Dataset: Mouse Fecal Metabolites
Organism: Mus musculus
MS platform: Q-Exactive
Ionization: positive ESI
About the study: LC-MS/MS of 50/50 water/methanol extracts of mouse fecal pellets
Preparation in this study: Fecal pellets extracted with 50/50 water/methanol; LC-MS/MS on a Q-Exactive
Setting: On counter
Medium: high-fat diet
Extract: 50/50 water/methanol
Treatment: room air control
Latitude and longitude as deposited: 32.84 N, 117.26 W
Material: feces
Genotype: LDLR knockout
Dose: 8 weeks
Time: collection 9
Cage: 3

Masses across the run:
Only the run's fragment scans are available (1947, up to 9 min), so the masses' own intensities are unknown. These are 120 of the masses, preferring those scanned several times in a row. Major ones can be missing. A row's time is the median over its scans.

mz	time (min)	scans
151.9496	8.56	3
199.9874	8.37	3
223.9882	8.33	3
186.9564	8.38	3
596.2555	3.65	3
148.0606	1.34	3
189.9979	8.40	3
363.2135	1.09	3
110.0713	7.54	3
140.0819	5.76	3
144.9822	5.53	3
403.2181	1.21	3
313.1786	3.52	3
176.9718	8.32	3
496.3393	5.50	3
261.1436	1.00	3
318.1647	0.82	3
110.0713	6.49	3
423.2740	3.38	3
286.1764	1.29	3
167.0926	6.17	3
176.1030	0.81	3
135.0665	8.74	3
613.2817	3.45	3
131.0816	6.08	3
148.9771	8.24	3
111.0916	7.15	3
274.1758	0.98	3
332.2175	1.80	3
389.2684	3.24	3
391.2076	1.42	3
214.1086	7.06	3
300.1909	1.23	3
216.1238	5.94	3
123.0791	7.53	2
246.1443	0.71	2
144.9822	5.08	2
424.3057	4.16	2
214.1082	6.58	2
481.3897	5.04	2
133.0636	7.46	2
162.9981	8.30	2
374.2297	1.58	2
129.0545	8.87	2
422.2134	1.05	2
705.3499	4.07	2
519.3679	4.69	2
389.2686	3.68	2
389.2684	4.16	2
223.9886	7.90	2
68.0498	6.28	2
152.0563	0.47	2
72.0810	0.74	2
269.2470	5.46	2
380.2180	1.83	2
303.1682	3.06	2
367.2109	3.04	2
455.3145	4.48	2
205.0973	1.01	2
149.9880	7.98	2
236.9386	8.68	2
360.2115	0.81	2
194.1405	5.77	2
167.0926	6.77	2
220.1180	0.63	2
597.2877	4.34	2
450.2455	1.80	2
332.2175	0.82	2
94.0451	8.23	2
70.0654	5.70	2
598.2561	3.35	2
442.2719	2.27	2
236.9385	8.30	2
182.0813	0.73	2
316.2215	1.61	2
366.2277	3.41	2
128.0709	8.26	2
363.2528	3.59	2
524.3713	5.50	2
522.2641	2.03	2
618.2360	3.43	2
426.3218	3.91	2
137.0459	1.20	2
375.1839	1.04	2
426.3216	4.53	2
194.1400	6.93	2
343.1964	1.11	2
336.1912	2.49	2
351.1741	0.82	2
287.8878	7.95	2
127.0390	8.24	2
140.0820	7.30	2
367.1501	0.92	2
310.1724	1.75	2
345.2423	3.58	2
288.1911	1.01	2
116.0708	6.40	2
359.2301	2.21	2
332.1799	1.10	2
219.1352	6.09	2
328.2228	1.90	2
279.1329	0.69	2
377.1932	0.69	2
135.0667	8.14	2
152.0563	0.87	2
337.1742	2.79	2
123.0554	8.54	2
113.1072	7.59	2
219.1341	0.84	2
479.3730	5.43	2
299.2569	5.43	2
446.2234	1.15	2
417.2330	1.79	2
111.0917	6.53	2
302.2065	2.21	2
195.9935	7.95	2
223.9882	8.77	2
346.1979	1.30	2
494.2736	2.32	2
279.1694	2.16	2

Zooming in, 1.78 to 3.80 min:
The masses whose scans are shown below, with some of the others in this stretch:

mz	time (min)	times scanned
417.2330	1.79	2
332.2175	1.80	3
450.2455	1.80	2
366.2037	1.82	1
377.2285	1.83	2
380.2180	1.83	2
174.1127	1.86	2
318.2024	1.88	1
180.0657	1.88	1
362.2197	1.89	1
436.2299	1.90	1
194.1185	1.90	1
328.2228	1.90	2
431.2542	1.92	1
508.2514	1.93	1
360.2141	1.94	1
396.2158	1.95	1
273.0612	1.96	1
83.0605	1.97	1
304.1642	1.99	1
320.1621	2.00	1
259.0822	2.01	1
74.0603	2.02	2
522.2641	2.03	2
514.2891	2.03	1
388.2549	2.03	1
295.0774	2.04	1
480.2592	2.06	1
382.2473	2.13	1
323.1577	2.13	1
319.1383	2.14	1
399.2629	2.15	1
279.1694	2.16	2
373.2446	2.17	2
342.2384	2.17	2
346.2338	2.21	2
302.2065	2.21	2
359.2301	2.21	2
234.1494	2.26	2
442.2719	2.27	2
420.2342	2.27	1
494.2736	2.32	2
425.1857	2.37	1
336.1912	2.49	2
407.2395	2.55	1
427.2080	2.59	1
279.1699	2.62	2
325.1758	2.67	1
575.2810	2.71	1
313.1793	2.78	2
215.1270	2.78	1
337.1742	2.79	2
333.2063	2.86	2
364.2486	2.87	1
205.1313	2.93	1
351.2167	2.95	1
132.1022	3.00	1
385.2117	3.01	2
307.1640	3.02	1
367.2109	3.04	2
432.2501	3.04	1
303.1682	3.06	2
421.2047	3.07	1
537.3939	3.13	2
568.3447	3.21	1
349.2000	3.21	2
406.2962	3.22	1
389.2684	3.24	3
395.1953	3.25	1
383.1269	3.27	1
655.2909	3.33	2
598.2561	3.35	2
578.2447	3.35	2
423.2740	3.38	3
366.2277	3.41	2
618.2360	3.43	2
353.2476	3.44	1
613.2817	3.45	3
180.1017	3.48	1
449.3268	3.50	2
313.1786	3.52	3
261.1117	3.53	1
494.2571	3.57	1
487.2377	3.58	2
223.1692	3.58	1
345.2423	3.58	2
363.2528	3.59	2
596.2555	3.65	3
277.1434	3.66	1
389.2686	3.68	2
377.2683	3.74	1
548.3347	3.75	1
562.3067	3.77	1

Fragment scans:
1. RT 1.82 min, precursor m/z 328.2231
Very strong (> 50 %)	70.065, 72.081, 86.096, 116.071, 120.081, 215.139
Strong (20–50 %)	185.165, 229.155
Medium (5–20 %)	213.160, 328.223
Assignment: Ion C16H30N3O4+, likely [M+H]+ of C16H29N3O4; structure open.
Peak formulas, by exact mass: 70.065 C4H8N+; 72.081 C4H10N+; 86.096 C5H12N+; 116.071 C5H10NO2+; 120.081 C8H10N+; 185.165 C10H21N2O+; 213.160 C11H21N2O2+; 215.139 C10H19N2O3+; 229.155 C11H21N2O3+ loss of C5H9NO; 328.223 C16H30N3O4+ precursor
Chance of each structure for C16H29N3O4 [M+H]+: Ile-Val-Pro, CCC(C)C(N)C(=O)NC(C(=O)N1CCCC1C(=O)O)C(C)C (9%); Ile-Pro-Val, CCC(C)C(N)C(=O)N1CCCC1C(=O)NC(C(=O)O)C(C)C (7%); Val-Ile-Pro, CCC(C)C(NC(=O)C(N)C(C)C)C(=O)N1CCCC1C(=O)O (3%); none of these (81%)

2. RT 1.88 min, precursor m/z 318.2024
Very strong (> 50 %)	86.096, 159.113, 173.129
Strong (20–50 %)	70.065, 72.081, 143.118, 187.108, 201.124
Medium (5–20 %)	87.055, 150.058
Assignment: Ion C14H28N3O5+, likely [M+H]+ of C14H27N3O5; structure open. Likely class: Carboxylic acids and derivatives.
Peak formulas, by exact mass: 70.065 C4H8N+; 72.081 C4H10N+; 86.096 C5H12N+; 87.055 C3H7N2O+; 143.118 C7H15N2O+; 159.113 C7H15N2O2+; 173.129 C8H17N2O2+; 187.108 C8H15N2O3+; 201.124 C9H17N2O3+
Chance of each structure for C14H27N3O5 [M+H]+: Ser-Val-Ile, CCC(C)C(NC(=O)C(NC(=O)C(N)CO)C(C)C)C(=O)O (20%); Ser-Val-Leu, CC(C)CC(NC(=O)C(NC(=O)C(N)CO)C(C)C)C(=O)O (15%); Ser-Leu-Val, CC(C)CC(NC(=O)C(N)CO)C(=O)NC(C(=O)O)C(C)C (7%); none of these (58%)

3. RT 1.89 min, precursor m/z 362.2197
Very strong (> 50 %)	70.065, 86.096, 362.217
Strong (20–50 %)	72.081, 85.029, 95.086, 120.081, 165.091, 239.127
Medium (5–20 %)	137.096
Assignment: Probably CAR 10:1;O3, C17H31NO7, as [M+H]+.
Peak formulas, by exact mass: 70.065 C4H8N+; 72.081 C4H10N+; 85.029 C4H5O2+; 86.096 C5H12N+; 95.086 C7H11+; 120.081 C8H10N+; 137.096 C9H13O+; 165.091 C10H13O2+; 362.217 C17H32NO7+ precursor

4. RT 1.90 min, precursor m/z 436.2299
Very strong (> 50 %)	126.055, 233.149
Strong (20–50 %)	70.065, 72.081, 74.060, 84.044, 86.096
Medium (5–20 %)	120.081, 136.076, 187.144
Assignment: Tentative composition C18H34N3O9+.
Peak formulas, by exact mass: 70.065 C4H8N+; 72.081 C4H10N+; 74.060 C3H8NO+; 84.044 C4H6NO+; 86.096 C5H12N+; 120.081 C8H10N+; 126.055 C6H8NO2+; 136.076 C8H10NO+; 187.144 C9H19N2O2+; 233.149 C10H21N2O4+

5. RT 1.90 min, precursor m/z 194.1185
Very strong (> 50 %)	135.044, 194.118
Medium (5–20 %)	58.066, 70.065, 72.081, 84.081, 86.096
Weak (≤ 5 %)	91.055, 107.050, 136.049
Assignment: Ion C11H16NO2+, likely [M+H]+ of C11H15NO2; structure open.
Peak formulas, by exact mass: 58.066 C3H8N+; 70.065 C4H8N+; 72.081 C4H10N+; 84.081 C5H10N+; 86.096 C5H12N+; 91.055 C7H7+; 107.050 C7H7O+ loss of C4H9NO; 135.044 C8H7O2+ loss of C3H9N; 194.118 C11H16NO2+ precursor

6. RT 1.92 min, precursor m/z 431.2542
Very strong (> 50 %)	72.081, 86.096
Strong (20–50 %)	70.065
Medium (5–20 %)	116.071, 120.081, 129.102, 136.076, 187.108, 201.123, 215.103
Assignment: Tentatively CCC(C)C(N)C(=O)NC(C)C(=O)NC(C(=O)NC(CCC(=O)O)C(=O)O)C(C)C or a related isomer (C19H34N4O7, [M+H]+).
Peak formulas, by exact mass: 70.065 C4H8N+; 72.081 C4H10N+; 86.096 C5H12N+; 116.071 C5H10NO2+; 120.081 C8H10N+; 129.102 C6H13N2O+; 136.076 C8H10NO+; 187.108 C8H15N2O3+; 201.123 C9H17N2O3+; 215.103 C9H15N2O4+

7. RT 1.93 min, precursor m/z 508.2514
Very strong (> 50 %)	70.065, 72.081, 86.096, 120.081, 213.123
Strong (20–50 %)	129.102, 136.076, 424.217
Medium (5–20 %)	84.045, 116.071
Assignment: Tentative composition C22H34N7O7+. This spectrum alone may not be enough to confirm it.
Peak formulas, by exact mass: 70.065 C4H8N+; 72.081 C4H10N+; 84.045 C4H6NO+; 86.096 C5H12N+; 116.071 C5H10NO2+; 120.081 C8H10N+; 129.102 C6H13N2O+; 136.076 C8H10NO+; 213.123 C10H17N2O3+; 424.217 C19H30N5O6+ loss of C3H4N2O

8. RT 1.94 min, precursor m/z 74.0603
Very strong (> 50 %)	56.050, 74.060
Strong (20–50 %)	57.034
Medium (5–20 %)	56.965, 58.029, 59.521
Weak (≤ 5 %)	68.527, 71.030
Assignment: Composition C3H8NO+; not identified further. May be an in-source fragment.
Peak formulas, by exact mass: 56.050 C3H6N+ loss of H2O; 57.034 C3H5O+ loss of NH3; 58.029 C2H4NO+ loss of CH4; 74.060 C3H8NO+ precursor

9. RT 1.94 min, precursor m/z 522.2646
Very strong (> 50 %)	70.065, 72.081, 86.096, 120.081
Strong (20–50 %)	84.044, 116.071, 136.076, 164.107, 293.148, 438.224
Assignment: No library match. No confident formula. Fragments with one fitting formula: 120.081 C8H10N+, 116.071 C5H10NO2+, 86.096 C5H12N+, 84.044 C4H6NO+, 72.081 C4H10N+, 70.065 C4H8N+. Commonly read as 120.081 (phenylalanine immonium), 86.096 (leucine or isoleucine immonium), 84.044 (glutamate or glutamine fragment), though other structures fit.

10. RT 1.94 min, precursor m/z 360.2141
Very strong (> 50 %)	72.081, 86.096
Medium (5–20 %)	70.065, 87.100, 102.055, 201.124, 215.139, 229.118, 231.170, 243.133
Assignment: Ion C16H30N3O6+, likely [M+H]+ of C16H29N3O6; structure open.
Peak formulas, by exact mass: 70.065 C4H8N+; 72.081 C4H10N+; 86.096 C5H12N+; 102.055 C4H8NO2+; 201.124 C9H17N2O3+; 215.139 C10H19N2O3+; 229.118 C10H17N2O4+; 231.170 C11H23N2O3+; 243.133 C11H19N2O4+
Chance of each structure for C16H29N3O6 [M+H]+: Val-Glu-Ile, CCC(C)C(NC(=O)C(CCC(=O)O)NC(=O)C(N)C(C)C)C(=O)O (7%); Glu-Val-Ile, CCC(C)C(NC(=O)C(NC(=O)C(N)CCC(=O)O)C(C)C)C(=O)O (3%); none of these (90%)

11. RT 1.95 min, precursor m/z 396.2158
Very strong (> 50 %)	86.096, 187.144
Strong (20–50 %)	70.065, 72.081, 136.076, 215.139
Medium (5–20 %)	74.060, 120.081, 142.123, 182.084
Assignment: Ion C19H30N3O6+, likely [M+H]+ of C19H29N3O6; structure open.
Peak formulas, by exact mass: 70.065 C4H8N+; 72.081 C4H10N+; 74.060 C3H8NO+; 86.096 C5H12N+; 120.081 C8H10N+; 136.076 C8H10NO+; 142.123 C8H16NO+; 182.084 C12H10N2+•; 187.144 C9H19N2O2+; 215.139 C10H19N2O3+
Chance of each structure for C19H29N3O6 [M+H]+: Leu-Thr-Tyr, CC(C)CC(N)C(=O)NC(C(=O)NC(Cc1ccc(O)cc1)C(=O)O)C(C)O (5%); Thr-Ile-Tyr, CCC(C)C(NC(=O)C(N)C(C)O)C(=O)NC(Cc1ccc(O)cc1)C(=O)O (3%); Ile-Thr-Tyr, CCC(C)C(N)C(=O)NC(C(=O)NC(Cc1ccc(O)cc1)C(=O)O)C(C)O (3%); none of these (89%)

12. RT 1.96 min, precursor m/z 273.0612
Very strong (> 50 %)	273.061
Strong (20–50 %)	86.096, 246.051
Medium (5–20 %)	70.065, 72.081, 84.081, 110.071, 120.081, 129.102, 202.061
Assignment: Reads as metal adduct ion.

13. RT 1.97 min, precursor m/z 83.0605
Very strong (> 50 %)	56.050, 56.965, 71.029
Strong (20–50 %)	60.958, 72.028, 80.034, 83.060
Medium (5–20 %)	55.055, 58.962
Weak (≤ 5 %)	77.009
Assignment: Composition C4H7N2+; not identified further. This scan alone may not settle the call. Much of the strong signal is not assigned to this ion.

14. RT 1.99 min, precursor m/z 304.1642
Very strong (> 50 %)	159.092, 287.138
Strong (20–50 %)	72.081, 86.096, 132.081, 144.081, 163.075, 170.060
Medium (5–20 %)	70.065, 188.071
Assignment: [M+H]+ of C16H21N3O3; probably tryptophylvaline, CC(C)C(NC(=O)C(N)Cc1c[nH]c2ccccc12)C(=O)O or a near isomer.
Peak formulas, by exact mass: 70.065 C4H8N+; 72.081 C4H10N+; 86.096 C5H12N+; 132.081 C9H10N+; 144.081 C10H10N+; 159.092 C10H11N2+; 163.075 C10H11O2+; 170.060 C11H8NO+; 188.071 C11H10NO2+; 287.138 C16H19N2O3+ loss of NH3

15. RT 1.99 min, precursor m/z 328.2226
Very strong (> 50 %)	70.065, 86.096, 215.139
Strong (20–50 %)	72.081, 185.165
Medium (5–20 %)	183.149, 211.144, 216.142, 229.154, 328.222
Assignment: Ion C16H30N3O4+, likely [M+H]+ of C16H29N3O4; structure open. Likely class: Carboxylic acids and derivatives.
Peak formulas, by exact mass: 70.065 C4H8N+; 72.081 C4H10N+; 86.096 C5H12N+; 183.149 C10H19N2O+; 185.165 C10H21N2O+; 211.144 C11H19N2O2+; 215.139 C10H19N2O3+; 229.154 C11H21N2O3+ loss of C5H9NO; 328.222 C16H30N3O4+ precursor
Chance of each structure for C16H29N3O4 [M+H]+: Ile-Pro-Val, CCC(C)C(N)C(=O)N1CCCC1C(=O)NC(C(=O)O)C(C)C (28%); Leu-Pro-Val, CC(C)CC(N)C(=O)N1CCCC1C(=O)NC(C(=O)O)C(C)C (10%); CCC(C)C(NC(=O)C1CCCN1C(=O)C(N)C(C)C)C(=O)O (3%); none of these (59%)

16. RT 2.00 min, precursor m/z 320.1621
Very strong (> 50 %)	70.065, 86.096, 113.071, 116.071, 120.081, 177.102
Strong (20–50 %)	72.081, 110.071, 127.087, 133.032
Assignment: Tentative composition C13H26N3O4S+.
Peak formulas, by exact mass: 70.065 C4H8N+; 72.081 C4H10N+; 86.096 C5H12N+; 110.071 C5H8N3+; 113.071 C5H9N2O+; 116.071 C5H10NO2+; 120.081 C8H10N+; 127.087 C6H11N2O+; 133.032 C5H9O2S+; 177.102 C10H13N2O+
Chance of each structure for C13H25N3O4S [M+H]+: Gly-Met-Ile, CCC(C)C(NC(=O)C(CCSC)NC(=O)CN)C(=O)O (12%); none of these (88%)

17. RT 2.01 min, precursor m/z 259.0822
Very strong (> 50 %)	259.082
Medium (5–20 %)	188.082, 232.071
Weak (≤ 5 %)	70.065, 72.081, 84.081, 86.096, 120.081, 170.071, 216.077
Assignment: Ion C12H11N4O3+, likely [M+H]+ of C12H10N4O3; structure open.
Peak formulas, by exact mass: 170.071 C10H8N3+ loss of C2H3NO3; 188.082 C10H10N3O+ loss of C2HNO2; 216.077 C11H10N3O2+ loss of HNCO; 232.071 C11H10N3O3+ loss of HCN; 259.082 C12H11N4O3+ precursor
Chance of each structure for C12H10N4O3 [M+H]+: 11-hydroxylumichrome, Cc1cc2nc3[nH]c(=O)[nH]c(=O)c3nc2cc1CO (17%); 8-methoxy-7-methyl-1H-benzo[g]pteridine-2,4-dione, COc1cc2nc3[nH]c(=O)[nH]c(=O)c3nc2cc1C (4%); 8-(hydroxymethyl)-7-methyl-1H-benzo[g]pteridine-2,4-dione, Cc1cc2nc3c(=O)[nH]c(=O)nc-3[nH]c2cc1CO (in silico) (3%); none of these (76%)

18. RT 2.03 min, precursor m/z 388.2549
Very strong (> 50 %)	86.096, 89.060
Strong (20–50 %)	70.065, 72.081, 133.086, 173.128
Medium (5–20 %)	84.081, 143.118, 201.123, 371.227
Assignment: Composition C16H38NO9+; not identified further. This scan alone may not settle the call.
Peak formulas, by exact mass: 89.060 C4H9O2+; 133.086 C6H13O3+; 371.227 C16H35O9+ loss of NH3

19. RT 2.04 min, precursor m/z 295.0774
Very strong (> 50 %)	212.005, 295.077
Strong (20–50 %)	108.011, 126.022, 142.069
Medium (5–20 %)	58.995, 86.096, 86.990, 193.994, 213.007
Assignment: Ion C10H19N2O4S2+, likely [M+H]+ of C10H18N2O4S2; structure open. Likely class: Carboxylic acids and derivatives.
Peak formulas, by exact mass: 58.995 C2H3S+; 86.096 C5H12N+; 86.990 C3H3OS+; 108.011 C2H6NO2S+; 126.022 C2H8NO3S+; 142.069 C7H12NS+; 193.994 C5H8NO3S2+; 212.005 C5H10NO4S2+ loss of C5H9N; 295.077 C10H19N2O4S2+ precursor
Chance of each structure for C10H18N2O4S2 [M+H]+: CCC(C)C1=NC(C(=O)NCCS(=O)(=O)O)CS1 (48%); none of these (52%)

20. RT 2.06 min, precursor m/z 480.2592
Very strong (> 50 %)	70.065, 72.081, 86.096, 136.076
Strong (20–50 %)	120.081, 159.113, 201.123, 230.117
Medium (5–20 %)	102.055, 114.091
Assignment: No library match. No confident formula. Fragments with one fitting formula: 120.081 C8H10N+, 102.055 C4H8NO2+, 86.096 C5H12N+, 72.081 C4H10N+, 70.065 C4H8N+. Commonly read as 120.081 (phenylalanine immonium), 86.096 (leucine or isoleucine immonium), 70.065 (proline immonium), though other structures fit.

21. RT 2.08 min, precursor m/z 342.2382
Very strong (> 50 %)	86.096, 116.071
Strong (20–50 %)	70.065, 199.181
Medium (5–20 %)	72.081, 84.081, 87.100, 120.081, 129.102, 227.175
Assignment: Tentatively Ile-Ile-Pro, CCC(C)C(N)C(=O)NC(C(=O)N1CCCC1C(=O)O)C(C)CC or a related isomer (C17H31N3O4, [M+H]+). Likely class: Carboxylic acids and derivatives.
Peak formulas, by exact mass: 70.065 C4H8N+; 72.081 C4H10N+; 84.081 C5H10N+; 86.096 C5H12N+; 116.071 C5H10NO2+; 120.081 C8H10N+; 129.102 C6H13N2O+; 199.181 C11H23N2O+; 227.175 C12H23N2O2+
Chance of each structure for C17H31N3O4 [M+H]+: Ile-Ile-Pro, CCC(C)C(N)C(=O)NC(C(=O)N1CCCC1C(=O)O)C(C)CC (25%); Ile-Leu-Pro, CCC(C)C(N)C(=O)NC(CC(C)C)C(=O)N1CCCC1C(=O)O (8%); Leu-Ile-Pro, CCC(C)C(NC(=O)C(N)CC(C)C)C(=O)N1CCCC1C(=O)O (5%); Leu-Leu-Pro, CC(C)CC(N)C(=O)NC(CC(C)C)C(=O)N1CCCC1C(=O)O (5%); none of these (57%)

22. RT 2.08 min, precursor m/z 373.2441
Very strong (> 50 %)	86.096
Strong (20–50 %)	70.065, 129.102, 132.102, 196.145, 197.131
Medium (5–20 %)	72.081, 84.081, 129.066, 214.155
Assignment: Ion C17H33N4O5+, likely [M+H]+ of C17H32N4O5; structure open.
Peak formulas, by exact mass: 70.065 C4H8N+; 72.081 C4H10N+; 84.081 C5H10N+; 86.096 C5H12N+; 129.066 C5H9N2O2+; 129.102 C6H13N2O+; 132.102 C6H14NO2+; 196.145 C10H18N3O+; 197.131 C15H17+; 214.155 C10H20N3O2+
Chance of each structure for C17H32N4O5 [M+H]+: Gln-Ile-Leu, CCC(C)C(NC(=O)C(N)CCC(N)=O)C(=O)NC(CC(C)C)C(=O)O (8%); Gln-Leu-Ile, CCC(C)C(NC(=O)C(CC(C)C)NC(=O)C(N)CCC(N)=O)C(=O)O (5%); Gln-Leu-Leu, CC(C)CC(NC(=O)C(CC(C)C)NC(=O)C(N)CCC(N)=O)C(=O)O (5%); none of these (82%)

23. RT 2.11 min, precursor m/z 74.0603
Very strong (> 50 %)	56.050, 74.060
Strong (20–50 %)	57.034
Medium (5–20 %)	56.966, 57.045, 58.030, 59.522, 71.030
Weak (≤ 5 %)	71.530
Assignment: Ion C3H8NO+, likely [M+H]+ of C3H7NO; structure open.
Peak formulas, by exact mass: 56.050 C3H6N+ loss of H2O; 57.034 C3H5O+ loss of NH3; 58.030 C2H4NO+ loss of CH4; 74.060 C3H8NO+ precursor
Chance of each structure for C3H7NO [M+H]+: Aminoacetone, CC(=O)CN (42%); Acetone oxime, CC(C)=NO (6%); N-Methylacetamide, CNC(C)=O (3%); 3-Aminopropanal, NCCC=O (3%); none of these (46%)

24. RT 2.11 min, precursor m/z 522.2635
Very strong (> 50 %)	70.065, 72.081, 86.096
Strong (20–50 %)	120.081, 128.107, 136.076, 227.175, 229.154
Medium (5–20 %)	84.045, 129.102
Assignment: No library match. No confident formula. Fragments with one fitting formula: 120.081 C8H10N+, 86.096 C5H12N+, 84.045 C4H6NO+, 72.081 C4H10N+, 70.065 C4H8N+. Commonly read as 120.081 (phenylalanine immonium), 86.096 (leucine or isoleucine immonium), 84.045 (glutamate or glutamine fragment), though other structures fit.

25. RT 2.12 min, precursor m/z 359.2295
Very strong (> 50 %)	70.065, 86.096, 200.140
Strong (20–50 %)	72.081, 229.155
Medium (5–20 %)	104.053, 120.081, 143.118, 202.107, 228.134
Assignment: Ion C16H31N4O5+, likely [M+H]+ of C16H30N4O5; structure open. This scan alone may not settle the call.
Peak formulas, by exact mass: 70.065 C4H8N+; 72.081 C4H10N+; 86.096 C5H12N+; 120.081 C8H10N+; 143.118 C7H15N2O+; 200.140 C9H18N3O2+; 202.107 C9H16NO4+; 228.134 C10H18N3O3+; 229.155 C11H21N2O3+
Chance of each structure for C16H30N4O5 [M+H]+: Leu-Asn-Ile, CCC(C)C(NC(=O)C(CC(N)=O)NC(=O)C(N)CC(C)C)C(=O)O (13%); Ile-Asn-Ile, CCC(C)C(N)C(=O)NC(CC(N)=O)C(=O)NC(C(=O)O)C(C)CC (8%); Ile-Asn-Leu, CCC(C)C(N)C(=O)NC(CC(N)=O)C(=O)NC(CC(C)C)C(=O)O (5%); Leu-Asn-Leu, CC(C)CC(N)C(=O)NC(CC(N)=O)C(=O)NC(CC(C)C)C(=O)O (4%); none of these (70%)

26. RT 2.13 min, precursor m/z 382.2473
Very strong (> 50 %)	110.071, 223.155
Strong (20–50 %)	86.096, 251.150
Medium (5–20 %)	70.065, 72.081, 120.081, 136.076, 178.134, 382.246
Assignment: Tentatively CCC(C)C(NC(=O)C(Cc1cnc[nH]1)NC(=O)C(N)CC(C)C)C(=O)O or a related isomer (C18H31N5O4, [M+H]+). Likely class: Polypeptides.
Peak formulas, by exact mass: 70.065 C4H8N+; 72.081 C4H10N+; 86.096 C5H12N+; 110.071 C5H8N3+; 120.081 C8H10N+; 136.076 C8H10NO+; 178.134 C10H16N3+; 223.155 C11H19N4O+; 251.150 C12H19N4O2+; 382.246 C18H32N5O4+ precursor

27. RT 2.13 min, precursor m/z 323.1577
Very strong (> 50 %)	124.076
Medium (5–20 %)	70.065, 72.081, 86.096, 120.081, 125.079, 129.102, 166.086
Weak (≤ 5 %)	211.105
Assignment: Tentative composition C16H23N2O5+.
Peak formulas, by exact mass: 70.065 C4H8N+; 72.081 C4H10N+; 86.096 C5H12N+; 120.081 C8H10N+; 124.076 C7H10NO+; 129.102 C6H13N2O+; 166.086 C9H12NO2+

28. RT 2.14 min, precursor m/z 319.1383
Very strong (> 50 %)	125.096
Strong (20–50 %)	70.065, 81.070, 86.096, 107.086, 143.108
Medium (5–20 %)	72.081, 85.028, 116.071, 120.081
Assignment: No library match. No confident formula. Fragments with one fitting formula: 120.081 C8H10N+, 116.071 C5H10NO2+, 107.086 C8H11+, 86.096 C5H12N+, 85.028 C4H5O2+, 81.070 C6H9+, 72.081 C4H10N+, 70.065 C4H8N+. Commonly read as 120.081 (phenylalanine immonium), 86.096 (leucine or isoleucine immonium), 70.065 (proline immonium), though other structures fit.

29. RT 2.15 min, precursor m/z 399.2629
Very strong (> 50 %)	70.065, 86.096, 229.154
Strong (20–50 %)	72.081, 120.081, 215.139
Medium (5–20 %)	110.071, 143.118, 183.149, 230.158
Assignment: Tentatively CCC(C)C(NC(=O)C1CCCN1C(=O)C(NC(=O)C(C)N)C(C)C)C(=O)O or a related isomer (C19H34N4O5, [M+H]+). Likely class: Polypeptides.
Peak formulas, by exact mass: 70.065 C4H8N+; 72.081 C4H10N+; 86.096 C5H12N+; 110.071 C5H8N3+; 120.081 C8H10N+; 143.118 C7H15N2O+; 183.149 C10H19N2O+; 215.139 C10H19N2O3+; 229.154 C11H21N2O3+
Chance of each structure for C19H34N4O5 [M+H]+: CCC(C)C(NC(=O)C1CCCN1C(=O)C(NC(=O)C(C)N)C(C)C)C(=O)O (12%); CCC(C)C(NC(=O)C1CCCN1C(=O)C(C)NC(=O)C(N)C(C)C)C(=O)O (in silico) (4%); none of these (84%)

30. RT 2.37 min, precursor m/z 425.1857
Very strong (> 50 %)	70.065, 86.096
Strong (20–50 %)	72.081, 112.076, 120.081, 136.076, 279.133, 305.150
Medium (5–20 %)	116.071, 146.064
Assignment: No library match. No confident formula. Fragments with one fitting formula: 120.081 C8H10N+, 116.071 C5H10NO2+, 86.096 C5H12N+, 72.081 C4H10N+, 70.065 C4H8N+. Commonly read as 120.081 (phenylalanine immonium), 86.096 (leucine or isoleucine immonium), 70.065 (proline immonium), though other structures fit.

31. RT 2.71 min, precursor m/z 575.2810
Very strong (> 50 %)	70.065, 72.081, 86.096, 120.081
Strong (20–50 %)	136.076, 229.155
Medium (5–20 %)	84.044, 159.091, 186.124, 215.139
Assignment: Tentative composition C27H39N6O8+. This spectrum alone may not be enough to confirm it.
Peak formulas, by exact mass: 70.065 C4H8N+; 72.081 C4H10N+; 84.044 C4H6NO+; 86.096 C5H12N+; 120.081 C8H10N+; 136.076 C8H10NO+; 159.091 C10H11N2+; 186.124 C8H16N3O2+; 215.139 C10H19N2O3+; 229.155 C11H21N2O3+
Chance of each structure for C27H38N6O8 [M+H]+: O=C1CCC(C(=O)NCC(=O)N2CCCC2C(=O)N2CCCC2C(=O)N2CCCC2C(=O)N2CCCC2C(=O)O)N1 (in silico) (10%); none of these (90%)

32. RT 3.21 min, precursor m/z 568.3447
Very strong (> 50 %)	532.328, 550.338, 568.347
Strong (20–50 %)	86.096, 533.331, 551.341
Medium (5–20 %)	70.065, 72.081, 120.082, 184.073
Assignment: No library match. No confident formula. Fragments with one fitting formula: 86.096 C5H12N+, 72.081 C4H10N+, 70.065 C4H8N+. Commonly read as 70.065 (proline immonium), though other structures fit.

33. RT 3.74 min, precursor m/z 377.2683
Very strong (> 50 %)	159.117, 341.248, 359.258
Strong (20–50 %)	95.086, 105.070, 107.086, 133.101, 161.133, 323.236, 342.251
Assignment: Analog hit: Digitoxigenin | CC12CCC(O)CC1CCC1C2CCC2(C)C(C3=CC(=O)OC3)CCC12O | [M+H]+ | delta +2.0157 | +H2. (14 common, 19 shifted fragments) Formula C23H36O4, [M+H]+. Suggests two more hydrogens (a reduced form). The link is tentative.
Peak formulas, by exact mass: 95.086 C7H11+; 105.070 C8H9+; 107.086 C8H11+; 133.101 C10H13+; 159.117 C12H15+; 161.133 C12H17+; 323.236 C23H31O+ loss of 3 H2O; 341.248 C23H33O2+ loss of 2 H2O; 359.258 C23H35O3+ loss of H2O

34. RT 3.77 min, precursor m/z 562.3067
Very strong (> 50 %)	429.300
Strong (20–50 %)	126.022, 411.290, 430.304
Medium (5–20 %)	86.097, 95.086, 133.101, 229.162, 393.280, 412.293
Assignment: Composition C27H48NO9S+; not identified further.
Peak formulas, by exact mass: 95.086 C7H11+; 133.101 C10H13+; 229.162 C13H25OS+; 393.280 C24H41O2S+; 429.300 C24H45O4S+

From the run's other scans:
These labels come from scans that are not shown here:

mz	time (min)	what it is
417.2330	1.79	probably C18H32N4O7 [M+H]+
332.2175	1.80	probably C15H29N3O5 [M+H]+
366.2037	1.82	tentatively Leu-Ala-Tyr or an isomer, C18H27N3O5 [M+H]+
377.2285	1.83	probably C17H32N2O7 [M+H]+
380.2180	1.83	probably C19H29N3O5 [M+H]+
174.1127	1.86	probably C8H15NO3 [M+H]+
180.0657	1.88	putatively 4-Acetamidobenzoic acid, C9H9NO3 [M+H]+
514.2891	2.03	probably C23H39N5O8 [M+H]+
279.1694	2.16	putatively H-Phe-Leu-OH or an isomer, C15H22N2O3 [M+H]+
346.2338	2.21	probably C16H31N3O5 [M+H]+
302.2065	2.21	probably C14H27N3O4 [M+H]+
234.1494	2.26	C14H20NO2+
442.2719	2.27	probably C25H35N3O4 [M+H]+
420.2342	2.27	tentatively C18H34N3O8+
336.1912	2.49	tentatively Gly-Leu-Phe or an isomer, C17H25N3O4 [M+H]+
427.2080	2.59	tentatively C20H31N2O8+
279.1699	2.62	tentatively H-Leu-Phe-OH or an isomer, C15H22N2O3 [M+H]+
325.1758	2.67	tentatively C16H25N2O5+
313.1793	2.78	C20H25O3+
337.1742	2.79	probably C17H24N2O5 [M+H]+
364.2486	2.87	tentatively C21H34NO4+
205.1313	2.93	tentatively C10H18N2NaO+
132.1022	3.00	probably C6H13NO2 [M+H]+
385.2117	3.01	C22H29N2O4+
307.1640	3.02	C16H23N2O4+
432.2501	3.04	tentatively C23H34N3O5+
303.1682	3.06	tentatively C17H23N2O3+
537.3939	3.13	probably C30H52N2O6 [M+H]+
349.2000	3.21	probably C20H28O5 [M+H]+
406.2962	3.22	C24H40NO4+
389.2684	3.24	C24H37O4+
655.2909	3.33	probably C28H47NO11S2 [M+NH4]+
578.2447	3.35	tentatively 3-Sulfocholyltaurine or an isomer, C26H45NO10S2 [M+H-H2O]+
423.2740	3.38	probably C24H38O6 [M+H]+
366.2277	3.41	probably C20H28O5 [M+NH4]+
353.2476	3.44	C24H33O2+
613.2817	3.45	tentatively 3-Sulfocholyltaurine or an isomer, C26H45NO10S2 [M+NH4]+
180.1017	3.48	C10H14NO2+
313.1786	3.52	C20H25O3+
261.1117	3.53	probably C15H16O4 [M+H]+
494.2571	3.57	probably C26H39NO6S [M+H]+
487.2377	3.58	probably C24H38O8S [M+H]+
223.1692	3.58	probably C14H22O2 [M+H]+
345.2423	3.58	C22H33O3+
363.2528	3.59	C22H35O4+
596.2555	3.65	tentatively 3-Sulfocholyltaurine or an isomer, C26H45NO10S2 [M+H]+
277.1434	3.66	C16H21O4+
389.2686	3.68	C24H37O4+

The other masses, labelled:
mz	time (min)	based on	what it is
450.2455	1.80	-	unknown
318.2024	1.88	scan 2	probably C14H27N3O5 [M+H]+
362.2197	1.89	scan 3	likely CAR 10:1;O3, C17H31NO7 [M+H]+
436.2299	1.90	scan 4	tentatively C18H34N3O9+
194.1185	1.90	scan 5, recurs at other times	probably C11H15NO2 [M+H]+ (perhaps background, or a peak's tail)
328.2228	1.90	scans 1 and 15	probably C16H29N3O4 [M+H]+
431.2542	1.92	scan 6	tentatively CCC(C)C(N)C(=O)NC(C)C(=O)NC(C(=O)NC(CCC(=O)O)C(=O)O)C(C)C or an isomer, C19H34N4O7 [M+H]+
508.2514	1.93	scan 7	tentatively C22H34N7O7+
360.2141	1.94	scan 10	probably C16H29N3O6 [M+H]+
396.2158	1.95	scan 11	probably C19H29N3O6 [M+H]+
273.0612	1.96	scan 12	probably a metal adduct ion
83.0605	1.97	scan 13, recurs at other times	probably C4H7N2+ (the spectrum may be mixed) (perhaps background, or a peak's tail)
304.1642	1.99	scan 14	likely tryptophylvaline or an isomer, C16H21N3O3 [M+H]+
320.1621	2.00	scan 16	tentatively C13H26N3O4S+
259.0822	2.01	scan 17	probably C12H10N4O3 [M+H]+
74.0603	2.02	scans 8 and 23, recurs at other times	probably C3H7NO [M+H]+ (perhaps background, or a peak's tail)
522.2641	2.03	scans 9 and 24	unknown
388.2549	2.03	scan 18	probably C16H38NO9+
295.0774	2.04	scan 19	probably C10H18N2O4S2 [M+H]+
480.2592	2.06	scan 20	unknown
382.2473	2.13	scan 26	tentatively CCC(C)C(NC(=O)C(Cc1cnc[nH]1)NC(=O)C(N)CC(C)C)C(=O)O or an isomer, C18H31N5O4 [M+H]+
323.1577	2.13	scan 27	tentatively C16H23N2O5+
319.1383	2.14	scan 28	unknown
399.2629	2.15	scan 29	tentatively CCC(C)C(NC(=O)C1CCCN1C(=O)C(NC(=O)C(C)N)C(C)C)C(=O)O or an isomer, C19H34N4O5 [M+H]+
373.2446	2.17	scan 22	probably C17H32N4O5 [M+H]+
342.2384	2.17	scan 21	tentatively Ile-Ile-Pro or an isomer, C17H31N3O4 [M+H]+
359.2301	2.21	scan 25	probably C16H30N4O5 [M+H]+
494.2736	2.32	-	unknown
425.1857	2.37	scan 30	unknown
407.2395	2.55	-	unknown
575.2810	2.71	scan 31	tentatively C27H39N6O8+
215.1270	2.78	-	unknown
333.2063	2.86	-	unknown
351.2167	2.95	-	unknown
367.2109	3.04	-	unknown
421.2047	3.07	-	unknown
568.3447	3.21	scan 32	unknown
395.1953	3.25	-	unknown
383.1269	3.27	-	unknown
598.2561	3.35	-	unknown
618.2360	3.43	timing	probably [M+Na]+ of the molecule that gives 613.2817 (tentatively 3-Sulfocholyltaurine or an isomer)
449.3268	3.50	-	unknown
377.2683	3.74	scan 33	probably C23H36O4 [M+H]+
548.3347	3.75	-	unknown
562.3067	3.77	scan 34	C27H48NO9S+

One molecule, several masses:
- At 3.45 min, 2 masses probably come from one molecule, tentatively 3-Sulfocholyltaurine or an isomer (C26H45NO10S2): 613.2817 [M+NH4]+ and 618.2360 [M+Na]+.